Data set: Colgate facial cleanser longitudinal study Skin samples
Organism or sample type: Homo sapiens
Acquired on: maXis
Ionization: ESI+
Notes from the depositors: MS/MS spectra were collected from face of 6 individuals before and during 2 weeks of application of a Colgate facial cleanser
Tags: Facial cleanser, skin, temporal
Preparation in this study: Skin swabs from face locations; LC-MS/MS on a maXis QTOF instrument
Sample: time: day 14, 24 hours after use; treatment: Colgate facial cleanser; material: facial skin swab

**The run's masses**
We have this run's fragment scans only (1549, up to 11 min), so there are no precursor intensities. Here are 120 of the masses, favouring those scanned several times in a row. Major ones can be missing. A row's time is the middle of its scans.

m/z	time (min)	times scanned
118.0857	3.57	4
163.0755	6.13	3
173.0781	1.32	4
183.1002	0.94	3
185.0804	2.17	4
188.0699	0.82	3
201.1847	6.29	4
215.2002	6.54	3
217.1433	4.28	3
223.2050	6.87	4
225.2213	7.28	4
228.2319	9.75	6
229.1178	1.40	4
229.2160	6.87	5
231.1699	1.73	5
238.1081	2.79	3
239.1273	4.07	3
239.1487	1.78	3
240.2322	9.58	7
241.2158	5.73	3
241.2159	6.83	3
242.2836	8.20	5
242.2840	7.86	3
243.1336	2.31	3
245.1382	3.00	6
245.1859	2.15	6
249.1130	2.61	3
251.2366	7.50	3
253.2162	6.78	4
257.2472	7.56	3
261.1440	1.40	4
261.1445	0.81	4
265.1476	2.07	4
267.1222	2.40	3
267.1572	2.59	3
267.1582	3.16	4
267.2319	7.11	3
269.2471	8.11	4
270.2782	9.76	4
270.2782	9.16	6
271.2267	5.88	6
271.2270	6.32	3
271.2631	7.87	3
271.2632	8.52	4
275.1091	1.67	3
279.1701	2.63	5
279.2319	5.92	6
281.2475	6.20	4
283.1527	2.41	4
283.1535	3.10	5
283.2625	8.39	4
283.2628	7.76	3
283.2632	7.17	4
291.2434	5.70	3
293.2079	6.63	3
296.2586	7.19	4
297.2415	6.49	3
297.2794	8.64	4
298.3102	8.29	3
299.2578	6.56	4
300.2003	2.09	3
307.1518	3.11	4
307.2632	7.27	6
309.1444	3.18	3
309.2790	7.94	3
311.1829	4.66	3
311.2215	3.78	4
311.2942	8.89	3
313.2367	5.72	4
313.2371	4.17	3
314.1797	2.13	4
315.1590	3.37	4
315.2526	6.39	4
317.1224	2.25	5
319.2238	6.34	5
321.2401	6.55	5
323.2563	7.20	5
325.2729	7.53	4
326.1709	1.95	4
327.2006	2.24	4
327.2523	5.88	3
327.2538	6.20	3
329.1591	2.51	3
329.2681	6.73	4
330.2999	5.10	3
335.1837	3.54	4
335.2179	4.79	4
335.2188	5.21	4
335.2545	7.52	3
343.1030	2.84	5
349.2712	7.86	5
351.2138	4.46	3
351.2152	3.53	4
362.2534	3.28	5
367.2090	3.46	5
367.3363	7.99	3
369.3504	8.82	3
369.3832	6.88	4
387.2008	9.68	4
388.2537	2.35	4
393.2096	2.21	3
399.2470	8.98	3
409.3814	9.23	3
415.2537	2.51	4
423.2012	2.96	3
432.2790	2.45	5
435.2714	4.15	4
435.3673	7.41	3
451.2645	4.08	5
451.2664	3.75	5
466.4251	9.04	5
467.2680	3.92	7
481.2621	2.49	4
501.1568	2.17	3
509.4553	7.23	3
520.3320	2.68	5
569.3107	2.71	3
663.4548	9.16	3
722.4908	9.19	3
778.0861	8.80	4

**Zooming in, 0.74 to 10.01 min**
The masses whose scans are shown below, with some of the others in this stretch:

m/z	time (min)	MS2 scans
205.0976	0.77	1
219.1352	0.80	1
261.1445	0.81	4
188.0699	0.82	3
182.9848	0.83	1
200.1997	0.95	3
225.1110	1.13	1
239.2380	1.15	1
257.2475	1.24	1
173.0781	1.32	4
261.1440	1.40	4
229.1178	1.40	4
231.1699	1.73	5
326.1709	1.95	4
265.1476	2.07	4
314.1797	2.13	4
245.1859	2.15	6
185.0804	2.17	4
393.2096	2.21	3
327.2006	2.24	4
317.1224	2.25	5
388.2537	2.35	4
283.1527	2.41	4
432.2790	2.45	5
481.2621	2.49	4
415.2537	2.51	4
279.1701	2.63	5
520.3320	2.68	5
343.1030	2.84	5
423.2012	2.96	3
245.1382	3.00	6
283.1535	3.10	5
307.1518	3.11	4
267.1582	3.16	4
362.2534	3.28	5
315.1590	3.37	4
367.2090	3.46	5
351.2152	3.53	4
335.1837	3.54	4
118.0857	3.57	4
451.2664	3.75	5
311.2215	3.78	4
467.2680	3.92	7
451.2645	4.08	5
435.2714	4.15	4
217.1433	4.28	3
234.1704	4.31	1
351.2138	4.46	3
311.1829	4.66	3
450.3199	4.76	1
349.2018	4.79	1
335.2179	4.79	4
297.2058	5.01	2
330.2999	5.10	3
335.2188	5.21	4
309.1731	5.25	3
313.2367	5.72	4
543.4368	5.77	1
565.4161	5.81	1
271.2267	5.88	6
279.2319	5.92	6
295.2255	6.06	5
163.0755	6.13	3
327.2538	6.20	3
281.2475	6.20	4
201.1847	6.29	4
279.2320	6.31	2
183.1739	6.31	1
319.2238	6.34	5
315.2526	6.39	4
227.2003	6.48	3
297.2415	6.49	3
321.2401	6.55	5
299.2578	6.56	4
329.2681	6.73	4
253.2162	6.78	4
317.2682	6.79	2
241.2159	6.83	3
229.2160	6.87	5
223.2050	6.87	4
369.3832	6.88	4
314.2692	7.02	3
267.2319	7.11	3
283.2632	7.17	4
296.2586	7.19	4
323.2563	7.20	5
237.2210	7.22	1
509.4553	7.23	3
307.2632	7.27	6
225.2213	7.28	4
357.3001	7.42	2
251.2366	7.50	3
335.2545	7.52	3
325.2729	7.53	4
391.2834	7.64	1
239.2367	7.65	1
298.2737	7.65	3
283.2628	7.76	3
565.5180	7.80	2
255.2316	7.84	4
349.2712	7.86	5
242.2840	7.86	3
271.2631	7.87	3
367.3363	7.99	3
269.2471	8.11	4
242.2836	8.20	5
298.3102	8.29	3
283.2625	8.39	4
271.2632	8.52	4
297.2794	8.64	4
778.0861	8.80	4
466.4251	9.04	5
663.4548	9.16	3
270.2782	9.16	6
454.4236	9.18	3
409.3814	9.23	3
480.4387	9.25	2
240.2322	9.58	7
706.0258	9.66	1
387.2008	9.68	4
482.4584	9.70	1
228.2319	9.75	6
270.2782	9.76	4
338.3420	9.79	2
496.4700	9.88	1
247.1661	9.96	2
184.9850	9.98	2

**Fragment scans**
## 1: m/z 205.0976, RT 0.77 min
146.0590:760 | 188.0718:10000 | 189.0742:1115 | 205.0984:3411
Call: Likely Tryptophan, NC(Cc1c[nH]c2ccccc12)C(=O)O (C11H12N2O2, [M+H]+).
Ranked candidates for C11H12N2O2 [M+H]+:
  Tryptophan, NC(Cc1c[nH]c2ccccc12)C(=O)O 78%
  other 22%
Fragment ions:
  205.0984 = precursor
  188.0718 = C11H10NO2+ loss of NH3
  146.0590 = C9H8NO+ loss of C2H5NO

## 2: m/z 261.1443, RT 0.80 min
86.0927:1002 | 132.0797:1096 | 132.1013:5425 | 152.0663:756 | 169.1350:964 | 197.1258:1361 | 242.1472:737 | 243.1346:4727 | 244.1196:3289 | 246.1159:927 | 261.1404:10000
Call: Mass differences fit H2O to 243.1346, C5H7NO3 to 132.1013.

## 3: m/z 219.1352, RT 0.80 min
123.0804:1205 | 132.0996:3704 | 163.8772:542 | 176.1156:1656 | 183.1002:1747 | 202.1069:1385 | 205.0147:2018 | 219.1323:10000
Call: The ion is C9H19N2O4+. This scan alone may not settle the call.

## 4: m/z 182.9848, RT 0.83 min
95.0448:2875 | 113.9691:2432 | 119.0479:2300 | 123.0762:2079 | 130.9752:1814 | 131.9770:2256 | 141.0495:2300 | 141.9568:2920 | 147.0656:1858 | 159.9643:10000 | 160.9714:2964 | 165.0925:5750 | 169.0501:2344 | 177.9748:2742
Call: Likely inorganic or metal-containing ion. This scan alone may not settle the call.

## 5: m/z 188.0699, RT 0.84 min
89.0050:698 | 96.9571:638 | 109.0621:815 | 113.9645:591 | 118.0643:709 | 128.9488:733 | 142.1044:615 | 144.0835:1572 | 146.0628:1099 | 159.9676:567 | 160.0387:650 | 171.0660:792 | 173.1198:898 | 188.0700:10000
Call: Appears at about the same time as scan 1, and together they fit one molecule, C11H12N2O2, as [M+H]+ there and [M+H-NH3]+ here. So this ion is probably C11H10NO2+.

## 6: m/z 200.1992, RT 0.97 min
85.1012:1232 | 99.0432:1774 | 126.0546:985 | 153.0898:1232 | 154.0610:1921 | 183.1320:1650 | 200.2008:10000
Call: Tentative composition C12H26NO+. This scan alone may not settle the call.

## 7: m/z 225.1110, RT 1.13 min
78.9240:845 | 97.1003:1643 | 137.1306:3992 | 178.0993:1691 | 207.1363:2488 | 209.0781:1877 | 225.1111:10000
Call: Tentative composition C10H18NaO4+. This scan alone may not settle the call.
Ranked candidates for C10H18O4 [M+Na]+:
  ethyl 6-acetyloxyhexanoate, CCOC(=O)CCCCCOC(C)=O 4%
  Ethyl 3-acetoxyhexanoate, CCCC(CC(=O)OCC)OC(C)=O 3%
  5-acetyloxyhexan-2-yl acetate, CC(=O)OC(C)CCC(C)OC(C)=O 3%
  other 90%
Fragment ions:
  225.1111 = precursor
  209.0781 = C9H14NaO4+ loss of CH4
  97.1003 = C7H13+ loss of C3H5NaO4

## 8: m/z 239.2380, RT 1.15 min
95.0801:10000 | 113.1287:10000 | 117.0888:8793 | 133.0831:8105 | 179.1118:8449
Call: Tentative composition C16H31O+. This scan alone may not settle the call.

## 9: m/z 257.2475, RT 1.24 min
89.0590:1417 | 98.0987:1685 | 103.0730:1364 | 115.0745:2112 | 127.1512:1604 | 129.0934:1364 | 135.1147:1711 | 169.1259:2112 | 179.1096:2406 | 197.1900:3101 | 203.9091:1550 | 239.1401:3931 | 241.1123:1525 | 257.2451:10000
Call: Tentative composition C16H33O2+. This scan alone may not settle the call. Some main peaks are unassigned, so the spectrum may be mixed.

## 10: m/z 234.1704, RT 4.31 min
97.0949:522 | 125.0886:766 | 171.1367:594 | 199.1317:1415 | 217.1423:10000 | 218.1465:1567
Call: C11H24NO4+; most likely C11H20O4 as [M+NH4]+. No structure assigned.
Ranked candidates for C11H20O4 [M+NH4]+:
  Undecanedioic acid, O=C(O)CCCCCCCCCC(=O)O 15%
  other 85%
Fragment ions:
  217.1423 = C11H21O4+ loss of NH3
  199.1317 = C11H19O3+ loss of H2O + NH3
  171.1367 = C10H19O2+ loss of CH5NO2

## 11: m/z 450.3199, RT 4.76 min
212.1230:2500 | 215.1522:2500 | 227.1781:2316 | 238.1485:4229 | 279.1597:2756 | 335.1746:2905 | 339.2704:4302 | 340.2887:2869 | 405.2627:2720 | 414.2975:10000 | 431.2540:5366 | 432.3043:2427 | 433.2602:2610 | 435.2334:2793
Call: Likely glycodeoxycholic acid, CC(CCC(=O)NCC(=O)O)C1CCC2C3CCC4CC(O)CCC4(C)C3CC(O)C12C or a close isomer (C26H43NO5, [M+H]+).

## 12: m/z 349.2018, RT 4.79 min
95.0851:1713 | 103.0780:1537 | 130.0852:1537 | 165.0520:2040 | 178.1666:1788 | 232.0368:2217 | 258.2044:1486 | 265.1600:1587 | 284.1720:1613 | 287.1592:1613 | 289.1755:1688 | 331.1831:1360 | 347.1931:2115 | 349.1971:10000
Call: Low-mass fragments fit 95.0851 C7H11+.

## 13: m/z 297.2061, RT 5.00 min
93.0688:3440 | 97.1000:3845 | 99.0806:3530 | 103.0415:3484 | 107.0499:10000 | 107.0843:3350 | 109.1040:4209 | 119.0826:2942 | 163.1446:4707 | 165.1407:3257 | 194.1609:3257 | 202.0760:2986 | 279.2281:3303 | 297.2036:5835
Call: Tentative composition C17H29O4+. Some main peaks are unassigned, so the spectrum may be mixed.

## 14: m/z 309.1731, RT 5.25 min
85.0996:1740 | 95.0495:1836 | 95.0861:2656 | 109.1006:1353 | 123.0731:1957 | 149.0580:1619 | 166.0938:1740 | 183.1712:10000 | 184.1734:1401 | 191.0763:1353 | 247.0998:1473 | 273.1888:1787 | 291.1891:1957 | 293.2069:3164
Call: Tentative composition C14H29O5S+. This scan alone may not settle the call. Some main peaks are unassigned, so the spectrum may be mixed.

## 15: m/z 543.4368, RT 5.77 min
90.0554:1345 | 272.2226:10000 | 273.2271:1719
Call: The ion is C30H59N2O6+. Likely class: Carboxylic acids and derivatives.
Fragment ions:
  272.2226 = C15H30NO3+
  90.0554 = C3H8NO2+

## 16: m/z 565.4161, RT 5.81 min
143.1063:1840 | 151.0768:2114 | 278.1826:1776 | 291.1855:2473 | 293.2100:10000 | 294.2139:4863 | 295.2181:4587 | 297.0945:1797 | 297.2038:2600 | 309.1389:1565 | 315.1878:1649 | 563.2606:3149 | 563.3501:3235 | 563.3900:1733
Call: The ion is C30H58N2NaO6+. Another ion of the same compound would help confirm this.
Fragment ions:
  315.1878 = C13H28N2NaO5+
  295.2181 = C20H27N2+
  143.1063 = C8H15O2+

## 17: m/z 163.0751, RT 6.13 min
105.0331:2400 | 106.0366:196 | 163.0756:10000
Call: The ion is C10H11O2+.
Ranked candidates:
  Allyl benzoate, C=CCOC(=O)c1ccccc1 as [M+H]+ 38%
  Benzoylacetone, CC(=O)CC(=O)c1ccccc1 as [M+H]+ 11%
  3-hydroxypropyl benzoate, O=C(OCCCO)c1ccccc1 as [M+H-H2O]+ 6%
  other 45%
Fragment ions:
  163.0756 = precursor
  105.0331 = C7H5O+ loss of C3H6O

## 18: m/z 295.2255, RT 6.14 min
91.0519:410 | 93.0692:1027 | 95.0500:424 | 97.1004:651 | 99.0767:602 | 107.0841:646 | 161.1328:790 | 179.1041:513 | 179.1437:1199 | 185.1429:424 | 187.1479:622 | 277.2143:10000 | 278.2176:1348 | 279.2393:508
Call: The ion is C18H31O3+.
Fragment ions:
  277.2143 = C18H29O2+ loss of H2O
  179.1437 = C12H19O+ loss of C6H12O2
  161.1328 = C12H17+ loss of C6H14O3
  107.0841 = C8H11+ loss of C10H20O3
  97.1004 = C7H13+ loss of C11H18O3
  95.0500 = C6H7O+
  93.0692 = C7H9+

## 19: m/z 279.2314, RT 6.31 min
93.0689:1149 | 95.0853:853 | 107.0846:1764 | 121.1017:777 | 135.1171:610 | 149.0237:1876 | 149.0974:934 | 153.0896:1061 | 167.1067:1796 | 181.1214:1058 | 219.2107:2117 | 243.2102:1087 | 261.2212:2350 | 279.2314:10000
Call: The ion is C18H31O2+.
Fragment ions:
  279.2314 = precursor
  261.2212 = C18H29O+ loss of H2O
  243.2102 = C18H27+ loss of 2 H2O
  219.2107 = C16H27+ loss of C2H4O2
  181.1214 = C11H17O2+ loss of C7H14
  167.1067 = C10H15O2+ loss of C8H16
  153.0896 = C9H13O2+ loss of C9H18
  135.1171 = C10H15+ loss of C8H16O2
  121.1017 = C9H13+ loss of C9H18O2
  107.0846 = C8H11+ loss of C10H20O2
  95.0853 = C7H11+ loss of C11H20O2
  93.0689 = C7H9+ loss of C11H22O2

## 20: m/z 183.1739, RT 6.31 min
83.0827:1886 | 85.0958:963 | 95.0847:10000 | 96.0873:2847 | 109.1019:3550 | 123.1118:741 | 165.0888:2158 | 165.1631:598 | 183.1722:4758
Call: The ion is C12H23O+.
Ranked candidates:
  Geosmin, CC1CCCC2(C)CCCCC12O as [M+H]+ 9%
  Dodecanoic acid, CCCCCCCCCCCC(=O)O as [M+H-H2O]+ 9%
  other 82%
Fragment ions:
  183.1722 = precursor
  165.1631 = C12H21+ loss of H2O
  109.1019 = C8H13+ loss of C4H10O
  95.0847 = C7H11+ loss of C5H12O

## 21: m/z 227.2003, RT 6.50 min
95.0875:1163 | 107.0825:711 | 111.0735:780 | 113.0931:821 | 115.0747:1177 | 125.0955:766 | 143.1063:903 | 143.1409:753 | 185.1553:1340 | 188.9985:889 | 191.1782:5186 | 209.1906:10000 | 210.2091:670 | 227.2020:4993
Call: C14H27O2+; most likely C14H26O2 as [M+H]+. No structure assigned.
Ranked candidates for C14H26O2 [M+H]+:
  delta-Tetradecalactone, CCCCCCCCCC1CCCC(=O)O1 19%
  gamma-Tetradecalactone, CCCCCCCCCCC1CCC(=O)O1 7%
  other 74%
Fragment ions:
  227.2020 = precursor
  209.1906 = C14H25O+ loss of H2O
  191.1782 = C14H23+ loss of 2 H2O
  143.1063 = C8H15O2+ loss of C6H12
  125.0955 = C8H13O+ loss of C6H14O
  115.0747 = C6H11O2+ loss of C8H16

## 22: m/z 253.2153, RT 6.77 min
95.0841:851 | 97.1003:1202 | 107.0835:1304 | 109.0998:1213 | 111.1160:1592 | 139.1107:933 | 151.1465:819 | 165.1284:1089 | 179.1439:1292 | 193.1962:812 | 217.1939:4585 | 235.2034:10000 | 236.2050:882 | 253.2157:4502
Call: The ion is C16H29O2+.
Fragment ions:
  253.2157 = precursor
  235.2034 = C16H27O+ loss of H2O
  217.1939 = C16H25+ loss of 2 H2O
  193.1962 = C14H25+ loss of C2H4O2
  179.1439 = C12H19O+ loss of C4H10O
  165.1284 = C11H17O+ loss of C5H12O
  139.1107 = C9H15O+ loss of C7H14O
  111.1160 = C8H15+ loss of C8H14O2
  109.0998 = C8H13+ loss of C8H16O2
  97.1003 = C7H13+ loss of C9H16O2
  95.0841 = C7H11+ loss of C9H18O2

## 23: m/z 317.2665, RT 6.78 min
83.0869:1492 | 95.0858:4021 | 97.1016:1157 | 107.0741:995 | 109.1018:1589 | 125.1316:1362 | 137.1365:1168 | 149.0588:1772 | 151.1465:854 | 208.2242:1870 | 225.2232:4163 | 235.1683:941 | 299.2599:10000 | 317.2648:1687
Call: C18H37O4+; most likely C18H36O4 as [M+H]+. No structure assigned. Likely class: Glycerolipids.
Fragment ions:
  317.2648 = precursor
  299.2599 = C18H35O3+ loss of H2O
  125.1316 = C9H17+ loss of C9H20O4
  109.1018 = C8H13+
  97.1016 = C7H13+
  95.0858 = C7H11+

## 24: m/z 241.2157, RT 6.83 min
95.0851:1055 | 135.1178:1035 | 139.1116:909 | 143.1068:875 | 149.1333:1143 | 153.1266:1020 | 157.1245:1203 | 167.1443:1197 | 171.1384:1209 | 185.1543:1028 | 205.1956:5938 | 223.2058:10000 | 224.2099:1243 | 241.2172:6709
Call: C15H29O2+; most likely C15H28O2 as [M+H]+. No structure assigned.
Fragment ions:
  241.2172 = precursor
  223.2058 = C15H27O+ loss of H2O
  205.1956 = C15H25+ loss of 2 H2O
  185.1543 = C11H21O2+ loss of C4H8
  171.1384 = C10H19O2+ loss of C5H10
  153.1266 = C10H17O+ loss of C5H12O
  143.1068 = C8H15O2+ loss of C7H14
  139.1116 = C9H15O+ loss of C6H14O
  95.0851 = C7H11+ loss of C8H18O2

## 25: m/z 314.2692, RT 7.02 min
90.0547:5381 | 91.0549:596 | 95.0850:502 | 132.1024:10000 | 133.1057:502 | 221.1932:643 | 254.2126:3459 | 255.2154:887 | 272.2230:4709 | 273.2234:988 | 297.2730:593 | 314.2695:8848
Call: C18H36NO3+; most likely C18H35NO3 as [M+H]+. No structure assigned. Likely class: Carboxylic acids and derivatives.
Ranked candidates for C18H35NO3 [M+H]+:
  propan-2-yl 2-[dodecanoyl(methyl)amino]acetate, CCCCCCCCCCCC(=O)N(C)CC(=O)OC(C)C 16%
  other 84%
Fragment ions:
  314.2695 = precursor
  272.2230 = C15H30NO3+ loss of C3H6
  254.2126 = C15H28NO2+ loss of C3H8O
  132.1024 = C6H14NO2+ loss of C12H22O
  95.0850 = C7H11+
  91.0549 = C7H7+
  90.0547 = C3H8NO2+

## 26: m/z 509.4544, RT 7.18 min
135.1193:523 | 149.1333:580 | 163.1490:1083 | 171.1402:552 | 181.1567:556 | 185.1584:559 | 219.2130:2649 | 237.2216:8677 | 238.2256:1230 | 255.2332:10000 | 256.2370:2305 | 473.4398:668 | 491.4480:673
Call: The ion is C32H61O4+.
Fragment ions:
  491.4480 = C32H59O3+ loss of H2O
  255.2332 = C16H31O2+
  237.2216 = C16H29O+
  163.1490 = C12H19+
  149.1333 = C11H17+

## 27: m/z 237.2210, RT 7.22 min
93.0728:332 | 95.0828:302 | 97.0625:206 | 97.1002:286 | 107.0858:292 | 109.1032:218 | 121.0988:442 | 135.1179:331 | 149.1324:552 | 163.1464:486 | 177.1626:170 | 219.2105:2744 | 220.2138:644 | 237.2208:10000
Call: The ion is C16H29O+. May be an in-source fragment.
Fragment ions:
  237.2208 = precursor
  219.2105 = C16H27+ loss of H2O
  177.1626 = C13H21+ loss of C3H8O
  149.1324 = C11H17+ loss of C5H12O
  135.1179 = C10H15+ loss of C6H14O
  107.0858 = C8H11+ loss of C8H18O
  97.1002 = C7H13+ loss of C9H16O

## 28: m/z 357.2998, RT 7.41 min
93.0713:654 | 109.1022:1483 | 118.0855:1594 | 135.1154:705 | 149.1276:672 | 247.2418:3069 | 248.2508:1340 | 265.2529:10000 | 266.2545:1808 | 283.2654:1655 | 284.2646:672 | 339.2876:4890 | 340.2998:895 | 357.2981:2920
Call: C21H41O4+; most likely C21H40O4 as [M+H]+. No structure assigned. Likely class: Glycerolipids.
Fragment ions:
  357.2981 = precursor
  339.2876 = C21H39O3+ loss of H2O
  265.2529 = C18H33O+ loss of C3H8O3
  247.2418 = C18H31+
  135.1154 = C10H15+
  109.1022 = C8H13+

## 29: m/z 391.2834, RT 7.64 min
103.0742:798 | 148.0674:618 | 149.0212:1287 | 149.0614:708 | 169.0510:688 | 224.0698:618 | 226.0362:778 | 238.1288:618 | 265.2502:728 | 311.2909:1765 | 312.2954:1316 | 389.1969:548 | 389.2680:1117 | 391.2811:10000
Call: Tentative composition C24H39O4+.

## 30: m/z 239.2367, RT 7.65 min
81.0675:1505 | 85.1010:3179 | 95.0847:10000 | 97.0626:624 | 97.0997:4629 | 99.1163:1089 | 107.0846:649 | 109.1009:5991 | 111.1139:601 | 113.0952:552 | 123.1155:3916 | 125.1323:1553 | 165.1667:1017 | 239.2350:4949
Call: The ion is C16H31O+.
Fragment ions:
  239.2350 = precursor
  125.1323 = C9H17+ loss of C7H14O
  123.1155 = C9H15+ loss of C7H16O
  113.0952 = C7H13O+ loss of C9H18
  109.1009 = C8H13+ loss of C8H18O
  107.0846 = C8H11+
  99.1163 = C7H15+ loss of C9H16O
  97.0997 = C7H13+ loss of C9H18O
  95.0847 = C7H11+ loss of C9H20O
  85.1010 = C6H13+ loss of C10H18O

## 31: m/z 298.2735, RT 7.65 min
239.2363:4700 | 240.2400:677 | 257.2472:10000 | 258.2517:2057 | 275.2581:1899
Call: The ion is C18H36NO2+.
Fragment ions:
  257.2472 = C16H33O2+ loss of C2H3N
  239.2363 = C16H31O+ loss of C2H5NO

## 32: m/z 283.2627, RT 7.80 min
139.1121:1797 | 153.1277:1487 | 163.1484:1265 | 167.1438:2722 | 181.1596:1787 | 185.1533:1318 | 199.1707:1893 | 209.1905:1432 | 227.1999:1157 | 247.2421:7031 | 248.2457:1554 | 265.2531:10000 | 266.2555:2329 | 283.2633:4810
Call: The ion is C18H35O2+.
Fragment ions:
  283.2633 = precursor
  265.2531 = C18H33O+ loss of H2O
  247.2421 = C18H31+ loss of 2 H2O
  227.1999 = C14H27O2+ loss of C4H8
  209.1905 = C14H25O+ loss of C4H10O
  185.1533 = C11H21O2+ loss of C7H14
  181.1596 = C12H21O+ loss of C6H14O
  167.1438 = C11H19O+ loss of C7H16O
  153.1277 = C10H17O+ loss of C8H18O
  139.1121 = C9H15O+ loss of C9H20O

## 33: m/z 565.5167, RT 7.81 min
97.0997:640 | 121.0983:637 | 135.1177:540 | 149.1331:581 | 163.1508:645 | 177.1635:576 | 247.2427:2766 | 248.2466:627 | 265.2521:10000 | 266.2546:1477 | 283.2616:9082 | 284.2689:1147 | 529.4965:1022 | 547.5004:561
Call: The ion is C36H69O4+. Likely class: Fatty Acyls.
Fragment ions:
  529.4965 = C36H65O2+ loss of 2 H2O
  283.2616 = C18H35O2+
  265.2521 = C18H33O+
  247.2427 = C18H31+
  177.1635 = C13H21+
  149.1331 = C11H17+
  135.1177 = C10H15+
  97.0997 = C7H13+

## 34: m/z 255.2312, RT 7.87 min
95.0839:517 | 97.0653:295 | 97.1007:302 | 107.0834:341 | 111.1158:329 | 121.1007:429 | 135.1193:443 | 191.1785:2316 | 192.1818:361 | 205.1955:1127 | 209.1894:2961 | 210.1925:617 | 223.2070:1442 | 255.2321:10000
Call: The ion is C16H31O2+.
Fragment ions:
  255.2321 = precursor
  223.2070 = C15H27O+ loss of CH4O
  209.1894 = C14H25O+ loss of C2H6O
  205.1955 = C15H25+
  191.1785 = C14H23+
  121.1007 = C9H13+
  111.1158 = C8H15+ loss of C8H16O2
  97.1007 = C7H13+ loss of C9H18O2
  97.0653 = C6H9O+ loss of C10H22O

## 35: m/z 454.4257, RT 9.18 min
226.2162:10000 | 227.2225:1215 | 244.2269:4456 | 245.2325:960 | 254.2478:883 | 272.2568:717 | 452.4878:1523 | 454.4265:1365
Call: C28H56NO3+; most likely C28H55NO3 as [M+H]+. No structure assigned. Likely class: Fatty Acyls.
Ranked candidates for C28H55NO3 [M+H]+:
  CCCCCCCCCCCCCC(=O)OCCNC(=O)CCCCCCCCCCC (in silico) 16%
  N-dodecanoyl-N-(2-hydroxyethyl)tetradecanamide, CCCCCCCCCCCCCC(=O)N(CCO)C(=O)CCCCCCCCCCC 4%
  other 80%
Fragment ions:
  454.4265 = precursor
  272.2568 = C16H34NO2+ loss of C12H22O
  254.2478 = C16H32NO+
  244.2269 = C14H30NO2+
  226.2162 = C14H28NO+

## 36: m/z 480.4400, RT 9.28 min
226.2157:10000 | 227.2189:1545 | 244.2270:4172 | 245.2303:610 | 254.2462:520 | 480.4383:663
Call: The ion is C30H58NO3+.
Fragment ions:
  480.4383 = precursor
  254.2462 = C16H32NO+
  244.2270 = C14H30NO2+
  226.2157 = C14H28NO+

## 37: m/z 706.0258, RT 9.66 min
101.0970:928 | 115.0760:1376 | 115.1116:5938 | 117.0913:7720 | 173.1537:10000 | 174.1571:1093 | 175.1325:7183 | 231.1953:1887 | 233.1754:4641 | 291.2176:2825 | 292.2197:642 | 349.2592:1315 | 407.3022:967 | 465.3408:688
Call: Low-mass fragments fit 115.0760 C6H11O2+, 101.0970 C6H13O+.

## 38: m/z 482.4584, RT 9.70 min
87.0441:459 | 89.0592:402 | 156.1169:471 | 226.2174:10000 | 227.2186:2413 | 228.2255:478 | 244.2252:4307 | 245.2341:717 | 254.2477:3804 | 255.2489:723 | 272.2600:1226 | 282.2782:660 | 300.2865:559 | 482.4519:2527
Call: C30H60NO3+; most likely C30H59NO3 as [M+H]+. No structure assigned.
Ranked candidates for C30H59NO3 [M+H]+:
  CCCCCCCCCCCCCCCC(=O)OCCNC(=O)CCCCCCCCCCC (in silico) 16%
  other 84%
Fragment ions:
  482.4519 = precursor
  282.2782 = C18H36NO+
  272.2600 = C16H34NO2+
  254.2477 = C16H32NO+
  244.2252 = C14H30NO2+
  226.2174 = C14H28NO+
  87.0441 = C4H7O2+

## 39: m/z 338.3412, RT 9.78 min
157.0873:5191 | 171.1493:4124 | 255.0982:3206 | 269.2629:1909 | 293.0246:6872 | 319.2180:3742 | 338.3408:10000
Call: The ion is C22H44NO+. This scan alone may not settle the call.

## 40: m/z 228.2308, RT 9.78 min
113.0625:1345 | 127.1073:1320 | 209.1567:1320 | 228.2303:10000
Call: The ion is C14H30NO+. This scan alone may not settle the call.

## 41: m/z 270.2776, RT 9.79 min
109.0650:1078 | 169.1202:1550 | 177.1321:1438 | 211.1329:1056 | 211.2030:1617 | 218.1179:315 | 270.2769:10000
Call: Tentative composition C17H36NO+. This scan alone may not settle the call.

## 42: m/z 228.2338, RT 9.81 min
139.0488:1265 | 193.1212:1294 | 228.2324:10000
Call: Tentative composition C14H30NO+. This scan alone may not settle the call.

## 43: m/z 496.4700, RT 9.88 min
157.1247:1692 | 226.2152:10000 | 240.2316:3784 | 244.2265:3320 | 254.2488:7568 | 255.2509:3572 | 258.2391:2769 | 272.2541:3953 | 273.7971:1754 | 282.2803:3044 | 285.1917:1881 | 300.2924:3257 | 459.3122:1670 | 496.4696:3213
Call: Tentative composition C31H62NO3+.

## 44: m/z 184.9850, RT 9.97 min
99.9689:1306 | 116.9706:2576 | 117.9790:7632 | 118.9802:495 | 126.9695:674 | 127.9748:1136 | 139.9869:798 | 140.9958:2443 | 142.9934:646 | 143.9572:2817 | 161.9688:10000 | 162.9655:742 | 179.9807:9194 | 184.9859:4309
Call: Likely inorganic or metal-containing ion.

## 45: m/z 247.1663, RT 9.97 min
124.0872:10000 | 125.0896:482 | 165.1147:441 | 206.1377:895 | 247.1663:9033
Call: The ion is C12H19N6+. This scan alone may not settle the call.
Fragment ions:
  247.1663 = precursor
  124.0872 = C6H10N3+ loss of C6H9N3

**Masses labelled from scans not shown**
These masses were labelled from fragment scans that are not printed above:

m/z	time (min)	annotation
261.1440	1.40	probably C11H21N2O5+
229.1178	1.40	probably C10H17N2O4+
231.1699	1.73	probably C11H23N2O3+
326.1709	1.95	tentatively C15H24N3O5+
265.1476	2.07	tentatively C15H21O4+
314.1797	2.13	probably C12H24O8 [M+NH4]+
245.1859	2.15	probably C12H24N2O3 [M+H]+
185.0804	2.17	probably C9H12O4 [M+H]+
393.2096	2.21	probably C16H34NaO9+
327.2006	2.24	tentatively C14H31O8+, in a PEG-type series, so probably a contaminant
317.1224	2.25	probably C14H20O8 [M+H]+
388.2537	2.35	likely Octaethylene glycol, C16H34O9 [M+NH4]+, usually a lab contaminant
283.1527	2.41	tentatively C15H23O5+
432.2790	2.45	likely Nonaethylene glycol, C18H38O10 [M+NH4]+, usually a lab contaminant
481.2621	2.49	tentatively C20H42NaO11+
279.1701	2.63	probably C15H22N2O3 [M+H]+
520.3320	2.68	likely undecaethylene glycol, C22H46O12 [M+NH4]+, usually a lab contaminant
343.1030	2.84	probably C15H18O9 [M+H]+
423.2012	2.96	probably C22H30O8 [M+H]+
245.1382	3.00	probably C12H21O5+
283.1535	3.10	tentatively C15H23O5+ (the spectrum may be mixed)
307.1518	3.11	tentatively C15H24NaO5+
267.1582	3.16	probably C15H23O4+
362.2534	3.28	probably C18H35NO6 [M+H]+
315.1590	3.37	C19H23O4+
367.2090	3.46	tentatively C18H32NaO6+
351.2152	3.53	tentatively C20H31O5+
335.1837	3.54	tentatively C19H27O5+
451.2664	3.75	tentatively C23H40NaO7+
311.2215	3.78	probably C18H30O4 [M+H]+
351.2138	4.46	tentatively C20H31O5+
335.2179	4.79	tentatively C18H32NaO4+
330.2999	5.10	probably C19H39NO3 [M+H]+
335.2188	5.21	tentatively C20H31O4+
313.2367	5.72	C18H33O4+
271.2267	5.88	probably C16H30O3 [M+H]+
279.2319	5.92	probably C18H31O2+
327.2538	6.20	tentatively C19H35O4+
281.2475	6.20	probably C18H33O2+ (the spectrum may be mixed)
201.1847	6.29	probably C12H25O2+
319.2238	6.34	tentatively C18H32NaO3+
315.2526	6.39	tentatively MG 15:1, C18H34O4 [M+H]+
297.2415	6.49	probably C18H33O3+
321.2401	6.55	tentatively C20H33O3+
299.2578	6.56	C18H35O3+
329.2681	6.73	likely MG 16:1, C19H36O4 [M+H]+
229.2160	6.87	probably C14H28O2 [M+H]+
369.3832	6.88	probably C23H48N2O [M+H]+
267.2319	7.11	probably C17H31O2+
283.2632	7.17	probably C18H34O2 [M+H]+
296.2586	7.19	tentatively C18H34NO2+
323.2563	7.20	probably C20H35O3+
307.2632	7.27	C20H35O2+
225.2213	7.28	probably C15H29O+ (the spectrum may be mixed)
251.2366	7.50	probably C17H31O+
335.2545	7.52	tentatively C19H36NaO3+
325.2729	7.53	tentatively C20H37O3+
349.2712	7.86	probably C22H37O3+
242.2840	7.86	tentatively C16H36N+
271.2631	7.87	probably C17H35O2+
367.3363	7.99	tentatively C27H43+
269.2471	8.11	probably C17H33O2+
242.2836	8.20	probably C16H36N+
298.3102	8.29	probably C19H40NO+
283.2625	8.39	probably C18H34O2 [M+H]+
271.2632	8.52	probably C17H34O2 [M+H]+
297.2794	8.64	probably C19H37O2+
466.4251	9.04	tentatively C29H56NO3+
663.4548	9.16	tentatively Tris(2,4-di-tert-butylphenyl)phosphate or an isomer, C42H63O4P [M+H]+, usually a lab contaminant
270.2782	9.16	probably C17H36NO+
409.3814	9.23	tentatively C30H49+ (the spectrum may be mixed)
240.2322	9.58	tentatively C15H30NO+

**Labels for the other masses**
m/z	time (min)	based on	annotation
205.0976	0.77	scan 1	likely Tryptophan, C11H12N2O2 [M+H]+
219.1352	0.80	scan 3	probably C9H19N2O4+
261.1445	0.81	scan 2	no label
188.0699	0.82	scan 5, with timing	probably [M+H-NH3]+ of the molecule that gives 205.0976 (likely Tryptophan)
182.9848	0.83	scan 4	probably an inorganic or metal-containing ion
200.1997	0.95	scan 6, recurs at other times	tentatively C12H26NO+ (perhaps background, or a peak's tail)
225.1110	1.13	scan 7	tentatively C10H18NaO4+
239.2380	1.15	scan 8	tentatively C16H31O+
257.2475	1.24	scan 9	tentatively C16H33O2+ (the spectrum may be mixed)
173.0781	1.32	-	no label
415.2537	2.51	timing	probably [M+H]+ of the molecule that gives 432.2790 (likely Nonaethylene glycol), usually a lab contaminant
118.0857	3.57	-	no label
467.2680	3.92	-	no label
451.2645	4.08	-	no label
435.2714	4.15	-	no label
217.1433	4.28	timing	probably [M+H]+ of the molecule that gives 234.1704 (C11H20O4)
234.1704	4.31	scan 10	probably C11H20O4 [M+NH4]+
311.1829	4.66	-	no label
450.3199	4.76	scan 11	likely glycodeoxycholic acid or an isomer, C26H43NO5 [M+H]+
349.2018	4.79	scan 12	no label
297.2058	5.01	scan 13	tentatively C17H29O4+ (the spectrum may be mixed)
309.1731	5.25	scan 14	tentatively C14H29O5S+ (the spectrum may be mixed)
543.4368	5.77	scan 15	C30H59N2O6+
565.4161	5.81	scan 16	probably C30H58N2NaO6+
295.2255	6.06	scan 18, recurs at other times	C18H31O3+ (perhaps background, or a peak's tail)
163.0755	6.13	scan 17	C10H11O2+
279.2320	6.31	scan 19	C18H31O2+
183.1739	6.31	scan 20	C12H23O+
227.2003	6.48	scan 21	probably C14H26O2 [M+H]+
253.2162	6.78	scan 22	C16H29O2+
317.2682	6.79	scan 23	probably C18H36O4 [M+H]+
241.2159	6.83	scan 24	probably C15H28O2 [M+H]+
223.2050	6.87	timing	probably [M+H-H2O]+ of the molecule that gives 241.2159 (C15H28O2)
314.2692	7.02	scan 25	probably C18H35NO3 [M+H]+
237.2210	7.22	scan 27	C16H29O+
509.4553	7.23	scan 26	C32H61O4+
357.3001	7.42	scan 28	probably C21H40O4 [M+H]+
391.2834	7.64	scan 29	tentatively C24H39O4+
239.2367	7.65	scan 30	C16H31O+
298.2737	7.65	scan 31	C18H36NO2+
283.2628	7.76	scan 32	C18H35O2+
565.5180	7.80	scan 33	C36H69O4+
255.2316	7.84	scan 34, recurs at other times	C16H31O2+ (perhaps background, or a peak's tail)
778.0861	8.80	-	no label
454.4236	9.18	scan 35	probably C28H55NO3 [M+H]+
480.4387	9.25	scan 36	C30H58NO3+
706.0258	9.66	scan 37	no label
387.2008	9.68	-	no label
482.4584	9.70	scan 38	probably C30H59NO3 [M+H]+
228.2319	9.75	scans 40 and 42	probably C14H30NO+
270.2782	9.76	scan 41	tentatively C17H36NO+
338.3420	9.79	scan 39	probably C22H44NO+
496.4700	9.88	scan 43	tentatively C31H62NO3+
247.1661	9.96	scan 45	probably C12H19N6+
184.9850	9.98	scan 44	probably an inorganic or metal-containing ion

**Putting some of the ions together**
- At 0.77 min, 2 masses probably come from one molecule, likely Tryptophan (C11H12N2O2): 205.0976 [M+H]+ and 188.0699 [M+H-NH3]+.
- At 2.45 min, 2 masses probably come from one molecule, likely Nonaethylene glycol (C18H38O10), usually a lab contaminant: 432.2790 [M+NH4]+ and 415.2537 [M+H]+.
- At 4.31 min, 2 masses probably come from one molecule, C11H20O4: 234.1704 [M+NH4]+ and 217.1433 [M+H]+.
- At 6.83 min, 2 masses probably come from one molecule, C15H28O2: 241.2159 [M+H]+ and 223.2050 [M+H-H2O]+.